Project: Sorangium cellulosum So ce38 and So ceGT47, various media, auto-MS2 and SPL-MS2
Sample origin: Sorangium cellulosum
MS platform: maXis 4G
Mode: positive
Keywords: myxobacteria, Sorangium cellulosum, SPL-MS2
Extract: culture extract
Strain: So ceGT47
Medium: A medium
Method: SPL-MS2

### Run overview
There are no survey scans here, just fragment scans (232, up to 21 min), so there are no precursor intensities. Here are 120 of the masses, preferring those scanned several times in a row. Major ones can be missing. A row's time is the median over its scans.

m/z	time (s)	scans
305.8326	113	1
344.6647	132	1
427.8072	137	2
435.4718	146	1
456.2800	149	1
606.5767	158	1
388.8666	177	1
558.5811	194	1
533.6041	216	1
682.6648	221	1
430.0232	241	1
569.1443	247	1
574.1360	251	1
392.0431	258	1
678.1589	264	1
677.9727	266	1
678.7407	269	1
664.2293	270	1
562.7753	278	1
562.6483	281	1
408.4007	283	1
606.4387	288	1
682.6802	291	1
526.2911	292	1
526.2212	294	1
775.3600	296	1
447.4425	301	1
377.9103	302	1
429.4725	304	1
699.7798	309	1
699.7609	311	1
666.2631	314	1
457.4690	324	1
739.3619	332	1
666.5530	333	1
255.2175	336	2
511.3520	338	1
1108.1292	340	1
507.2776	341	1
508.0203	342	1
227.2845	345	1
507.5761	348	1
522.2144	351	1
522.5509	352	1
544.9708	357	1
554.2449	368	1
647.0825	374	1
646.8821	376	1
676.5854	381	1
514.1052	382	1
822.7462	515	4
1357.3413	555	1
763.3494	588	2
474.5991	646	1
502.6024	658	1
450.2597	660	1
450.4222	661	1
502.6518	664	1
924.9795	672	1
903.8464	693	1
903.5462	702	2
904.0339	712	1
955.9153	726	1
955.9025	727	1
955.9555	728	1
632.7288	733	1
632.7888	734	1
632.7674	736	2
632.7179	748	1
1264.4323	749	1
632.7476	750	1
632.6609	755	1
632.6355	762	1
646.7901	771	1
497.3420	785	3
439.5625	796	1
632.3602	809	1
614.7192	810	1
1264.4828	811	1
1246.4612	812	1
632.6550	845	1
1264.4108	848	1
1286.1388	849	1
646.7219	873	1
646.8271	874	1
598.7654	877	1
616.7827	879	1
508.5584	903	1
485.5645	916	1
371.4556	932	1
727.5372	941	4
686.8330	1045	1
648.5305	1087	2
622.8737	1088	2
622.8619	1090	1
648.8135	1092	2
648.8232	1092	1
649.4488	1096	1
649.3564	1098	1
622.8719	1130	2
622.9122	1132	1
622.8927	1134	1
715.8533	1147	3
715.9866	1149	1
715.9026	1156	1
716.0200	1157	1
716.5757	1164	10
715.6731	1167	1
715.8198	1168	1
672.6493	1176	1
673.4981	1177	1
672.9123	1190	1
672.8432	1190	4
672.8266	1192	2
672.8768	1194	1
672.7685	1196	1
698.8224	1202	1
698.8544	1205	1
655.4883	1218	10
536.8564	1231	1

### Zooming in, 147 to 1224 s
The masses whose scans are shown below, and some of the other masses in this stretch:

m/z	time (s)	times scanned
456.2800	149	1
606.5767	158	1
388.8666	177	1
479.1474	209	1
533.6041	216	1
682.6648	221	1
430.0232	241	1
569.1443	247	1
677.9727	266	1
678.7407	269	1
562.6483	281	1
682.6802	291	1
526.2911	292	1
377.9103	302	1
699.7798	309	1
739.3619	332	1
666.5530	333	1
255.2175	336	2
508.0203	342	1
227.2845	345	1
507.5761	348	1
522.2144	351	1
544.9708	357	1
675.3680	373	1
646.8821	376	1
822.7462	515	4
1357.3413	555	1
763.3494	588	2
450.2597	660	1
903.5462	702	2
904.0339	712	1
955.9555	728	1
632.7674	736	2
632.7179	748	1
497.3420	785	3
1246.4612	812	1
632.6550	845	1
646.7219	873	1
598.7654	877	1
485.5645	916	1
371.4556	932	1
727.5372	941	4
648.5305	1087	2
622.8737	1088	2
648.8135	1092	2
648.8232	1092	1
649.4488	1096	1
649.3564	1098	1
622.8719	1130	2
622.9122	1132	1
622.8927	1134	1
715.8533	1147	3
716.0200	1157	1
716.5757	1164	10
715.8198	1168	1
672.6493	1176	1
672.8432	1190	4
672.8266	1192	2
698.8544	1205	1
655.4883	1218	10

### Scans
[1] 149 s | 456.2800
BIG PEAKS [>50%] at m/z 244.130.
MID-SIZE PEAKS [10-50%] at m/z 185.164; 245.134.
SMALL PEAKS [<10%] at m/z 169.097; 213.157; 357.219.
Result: Best ion formula, uncertain: C21H38N5O6+. This spectrum alone may not be enough to confirm it.
Peaks:
  244.130 C10H18N3O4+
  185.164 C10H21N2O+
  169.097 C8H13N2O2+

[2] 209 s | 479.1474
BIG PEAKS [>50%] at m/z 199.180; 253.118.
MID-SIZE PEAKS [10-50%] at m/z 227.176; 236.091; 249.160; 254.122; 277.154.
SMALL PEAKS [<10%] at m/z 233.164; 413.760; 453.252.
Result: Formula candidates: C18H27N2O13+ 0.11. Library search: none.

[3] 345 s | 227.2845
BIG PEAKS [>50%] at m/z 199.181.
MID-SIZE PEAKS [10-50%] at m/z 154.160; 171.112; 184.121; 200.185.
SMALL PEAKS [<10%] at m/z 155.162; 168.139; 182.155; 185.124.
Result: No formula scored well. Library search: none.

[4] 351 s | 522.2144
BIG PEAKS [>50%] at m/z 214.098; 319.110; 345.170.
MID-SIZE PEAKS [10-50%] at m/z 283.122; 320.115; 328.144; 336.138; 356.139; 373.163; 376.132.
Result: Likely CSCCC(NC(=O)C(Cc1c[nH]c2ccccc12)NC(=O)C(N)Cc1c[nH]c2ccccc12)C(=O)O or a close isomer (C27H31N5O4S, [M+H]+).
Peaks:
  345.170 C21H21N4O+

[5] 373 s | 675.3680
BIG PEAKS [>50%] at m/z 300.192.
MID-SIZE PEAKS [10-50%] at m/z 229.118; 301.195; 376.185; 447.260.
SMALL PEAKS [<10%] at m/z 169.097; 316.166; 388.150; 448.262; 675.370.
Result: Formula candidates: C32H55N2O13+ 0.12. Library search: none.

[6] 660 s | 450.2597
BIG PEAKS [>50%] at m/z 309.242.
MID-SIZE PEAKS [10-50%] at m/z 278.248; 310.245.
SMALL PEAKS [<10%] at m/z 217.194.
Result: Tentatively the lipid LPE 16:2 (C21H40NO7P, [M+H]+).
Peaks:
  309.242 C19H33O3+
  278.248 C18H32NO+
  217.194 C16H25+

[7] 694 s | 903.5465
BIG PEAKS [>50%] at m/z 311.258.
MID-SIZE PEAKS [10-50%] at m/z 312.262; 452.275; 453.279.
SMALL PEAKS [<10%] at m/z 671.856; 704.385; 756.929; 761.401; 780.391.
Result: Best ion formula, uncertain: C42H85N2O14P2+.
Peaks:
  761.401 C34H67O14P2+
  452.275 C21H43NO7P+
  311.258 C19H35O3+

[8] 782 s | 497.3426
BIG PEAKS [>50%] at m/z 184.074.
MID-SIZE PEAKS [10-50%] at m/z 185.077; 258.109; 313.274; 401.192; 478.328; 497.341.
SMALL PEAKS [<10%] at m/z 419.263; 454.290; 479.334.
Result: No formula scored well. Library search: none.

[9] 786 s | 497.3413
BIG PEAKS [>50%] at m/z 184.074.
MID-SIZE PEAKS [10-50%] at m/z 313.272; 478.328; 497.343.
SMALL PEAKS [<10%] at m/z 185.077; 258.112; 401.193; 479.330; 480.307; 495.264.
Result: Formula candidates: C23H49N2O9+ 0.09. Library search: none.

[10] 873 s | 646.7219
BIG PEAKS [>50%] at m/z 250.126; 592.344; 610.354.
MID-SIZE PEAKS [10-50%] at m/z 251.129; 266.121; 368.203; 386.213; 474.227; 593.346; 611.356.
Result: No formula scored well. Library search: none.

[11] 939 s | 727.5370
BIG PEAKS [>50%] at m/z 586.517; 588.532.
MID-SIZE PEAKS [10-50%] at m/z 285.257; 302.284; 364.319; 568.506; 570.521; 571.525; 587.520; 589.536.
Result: Best ion formula, uncertain: C40H76N2O7P+.
Peaks:
  586.517 C38H68NO3+
  568.506 C38H66NO2+
  364.319 C23H42NO2+
  302.284 C21H36N+
  285.257 C21H33+

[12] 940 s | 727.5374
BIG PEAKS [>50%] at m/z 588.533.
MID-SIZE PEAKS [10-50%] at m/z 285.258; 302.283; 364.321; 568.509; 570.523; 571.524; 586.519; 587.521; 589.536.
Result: Ion C40H76N2O7P+, likely [M+H]+ of C40H75N2O7P; structure open.
Peaks:
  588.533 C38H70NO3+
  586.519 C38H68NO3+
  570.523 C38H68NO2+
  568.509 C38H66NO2+
  364.321 C23H42NO2+
  302.283 C21H36N+
  285.258 C21H33+

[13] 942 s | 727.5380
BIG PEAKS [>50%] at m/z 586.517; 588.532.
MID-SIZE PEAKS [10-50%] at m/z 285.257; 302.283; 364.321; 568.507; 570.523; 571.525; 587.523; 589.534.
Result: Ion C40H76N2O7P+, likely [M+H]+ of C40H75N2O7P; structure open.
Peaks:
  588.532 C38H70NO3+
  586.517 C38H68NO3+
  570.523 C38H68NO2+
  568.507 C38H66NO2+
  364.321 C23H42NO2+
  302.283 C21H36N+
  285.257 C21H33+

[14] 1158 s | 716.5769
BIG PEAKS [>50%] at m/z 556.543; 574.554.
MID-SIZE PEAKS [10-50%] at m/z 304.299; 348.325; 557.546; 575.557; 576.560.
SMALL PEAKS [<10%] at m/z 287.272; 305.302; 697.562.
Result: Tentatively the lipid PE-Cer 38:2;O2 (C40H79N2O6P, [M+H]+). The selected precursor is its M+1 isotope peak.

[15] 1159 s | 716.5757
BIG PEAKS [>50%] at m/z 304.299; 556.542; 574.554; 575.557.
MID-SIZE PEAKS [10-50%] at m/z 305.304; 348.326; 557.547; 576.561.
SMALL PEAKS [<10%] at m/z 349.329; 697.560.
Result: Tentatively the lipid PE-Cer 38:2;O2 (C40H79N2O6P, [M+H]+). The selected precursor is its M+1 isotope peak.

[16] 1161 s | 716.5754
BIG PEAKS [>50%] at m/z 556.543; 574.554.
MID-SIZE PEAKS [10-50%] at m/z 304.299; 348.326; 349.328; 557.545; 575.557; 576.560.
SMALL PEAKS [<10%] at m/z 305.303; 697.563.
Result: Tentatively the lipid PE-Cer 38:2;O2 (C40H79N2O6P, [M+H]+). The selected precursor is its M+1 isotope peak.

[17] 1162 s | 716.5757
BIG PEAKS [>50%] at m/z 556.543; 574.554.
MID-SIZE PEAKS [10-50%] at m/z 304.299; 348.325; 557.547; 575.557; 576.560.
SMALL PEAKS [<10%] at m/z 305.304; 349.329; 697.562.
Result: Tentatively the lipid PE-Cer 38:2;O2 (C40H79N2O6P, [M+H]+). The selected precursor is its M+1 isotope peak.

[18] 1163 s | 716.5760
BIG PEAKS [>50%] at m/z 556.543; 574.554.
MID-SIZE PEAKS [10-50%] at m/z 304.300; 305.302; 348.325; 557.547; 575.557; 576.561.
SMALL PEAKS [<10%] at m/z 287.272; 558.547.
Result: Formula candidates: C44H78NO6+ 0.67. If C44H78NO6+: assigned product ions: 574.554 C38H72NO2+, 556.543 C38H70NO+, 348.325 C23H42NO+, 304.300 C21H38N+, 287.272 C21H35+. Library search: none.

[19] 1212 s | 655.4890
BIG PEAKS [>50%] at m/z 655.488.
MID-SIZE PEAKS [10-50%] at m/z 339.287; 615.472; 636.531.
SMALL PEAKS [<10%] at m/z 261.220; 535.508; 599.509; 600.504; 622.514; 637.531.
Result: Best ion formula, uncertain: C39H68NaO6+. A better scan would help confirm this.

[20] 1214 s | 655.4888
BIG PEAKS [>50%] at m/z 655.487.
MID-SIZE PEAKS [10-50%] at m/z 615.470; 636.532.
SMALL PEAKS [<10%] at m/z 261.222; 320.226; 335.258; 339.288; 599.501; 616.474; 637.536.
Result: Best ion formula, uncertain: C39H68NaO6+. A better scan would help confirm this.

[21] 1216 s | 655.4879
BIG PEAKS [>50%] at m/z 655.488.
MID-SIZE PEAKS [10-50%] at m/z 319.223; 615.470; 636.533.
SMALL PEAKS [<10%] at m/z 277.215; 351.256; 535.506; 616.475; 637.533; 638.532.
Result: Best ion formula, uncertain: C39H68NaO6+. A better scan would help confirm this.

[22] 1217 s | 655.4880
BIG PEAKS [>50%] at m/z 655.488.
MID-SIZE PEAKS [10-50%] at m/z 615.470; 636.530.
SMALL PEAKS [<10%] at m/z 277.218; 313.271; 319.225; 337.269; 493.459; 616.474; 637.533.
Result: Best ion formula, uncertain: C39H68NaO6+. A better scan would help confirm this.

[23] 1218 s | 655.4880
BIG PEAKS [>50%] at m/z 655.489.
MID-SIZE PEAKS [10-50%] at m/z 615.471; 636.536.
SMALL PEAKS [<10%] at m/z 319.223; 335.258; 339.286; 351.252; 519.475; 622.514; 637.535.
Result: Best ion formula, uncertain: C39H68NaO6+. A better scan would help confirm this.

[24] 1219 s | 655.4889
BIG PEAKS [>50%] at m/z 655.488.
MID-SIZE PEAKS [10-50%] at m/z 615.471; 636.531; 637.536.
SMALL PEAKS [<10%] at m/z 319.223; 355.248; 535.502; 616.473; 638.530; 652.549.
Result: Best ion formula, uncertain: C39H68NaO6+. A better scan would help confirm this.

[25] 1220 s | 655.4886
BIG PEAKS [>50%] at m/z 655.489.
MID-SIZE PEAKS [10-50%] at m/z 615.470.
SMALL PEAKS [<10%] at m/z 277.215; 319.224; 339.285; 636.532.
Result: Best ion formula, uncertain: C39H68NaO6+. A better scan would help confirm this.

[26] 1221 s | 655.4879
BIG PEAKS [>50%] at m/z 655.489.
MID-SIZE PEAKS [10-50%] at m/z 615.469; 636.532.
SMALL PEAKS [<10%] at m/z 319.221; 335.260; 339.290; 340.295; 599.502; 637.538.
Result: Best ion formula, uncertain: C39H68NaO6+. A better scan would help confirm this.

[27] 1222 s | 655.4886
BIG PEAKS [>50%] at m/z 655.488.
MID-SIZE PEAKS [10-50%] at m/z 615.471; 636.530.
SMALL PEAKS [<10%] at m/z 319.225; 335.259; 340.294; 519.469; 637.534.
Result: Best ion formula, uncertain: C39H68NaO6+. A better scan would help confirm this.

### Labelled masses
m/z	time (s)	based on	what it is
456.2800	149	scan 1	tentatively C21H38N5O6+
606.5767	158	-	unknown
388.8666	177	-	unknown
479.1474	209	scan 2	unknown
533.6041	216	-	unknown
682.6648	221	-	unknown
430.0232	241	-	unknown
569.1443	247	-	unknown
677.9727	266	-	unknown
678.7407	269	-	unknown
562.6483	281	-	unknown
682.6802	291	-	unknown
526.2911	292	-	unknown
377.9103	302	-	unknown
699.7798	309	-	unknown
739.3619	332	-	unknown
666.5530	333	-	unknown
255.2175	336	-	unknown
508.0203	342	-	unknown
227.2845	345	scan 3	unknown
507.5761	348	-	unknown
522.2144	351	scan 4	likely CSCCC(NC(=O)C(Cc1c[nH]c2ccccc12)NC(=O)C(N)Cc1c[nH]c2ccccc12)C(=O)O or an isomer, C27H31N5O4S [M+H]+
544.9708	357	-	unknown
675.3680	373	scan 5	unknown
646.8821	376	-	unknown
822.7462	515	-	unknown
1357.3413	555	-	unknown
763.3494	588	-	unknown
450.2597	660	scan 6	tentatively LPE 16:2, C21H40NO7P [M+H]+
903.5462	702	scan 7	tentatively C42H85N2O14P2+
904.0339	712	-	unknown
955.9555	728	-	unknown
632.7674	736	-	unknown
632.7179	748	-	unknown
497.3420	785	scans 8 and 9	unknown
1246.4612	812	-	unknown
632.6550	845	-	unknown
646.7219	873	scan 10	unknown
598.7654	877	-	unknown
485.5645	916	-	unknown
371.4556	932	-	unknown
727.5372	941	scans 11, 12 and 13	probably C40H75N2O7P [M+H]+
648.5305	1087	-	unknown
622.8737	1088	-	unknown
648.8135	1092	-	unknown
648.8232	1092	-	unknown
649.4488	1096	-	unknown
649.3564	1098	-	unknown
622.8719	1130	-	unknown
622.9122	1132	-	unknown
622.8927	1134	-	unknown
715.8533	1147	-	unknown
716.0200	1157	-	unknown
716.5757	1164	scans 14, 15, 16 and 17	perhaps an isotope peak of C40H80N2O6P+
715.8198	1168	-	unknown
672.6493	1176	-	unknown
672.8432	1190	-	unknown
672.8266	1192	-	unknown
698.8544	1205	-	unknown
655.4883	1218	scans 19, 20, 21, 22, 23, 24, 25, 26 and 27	tentatively C39H68NaO6+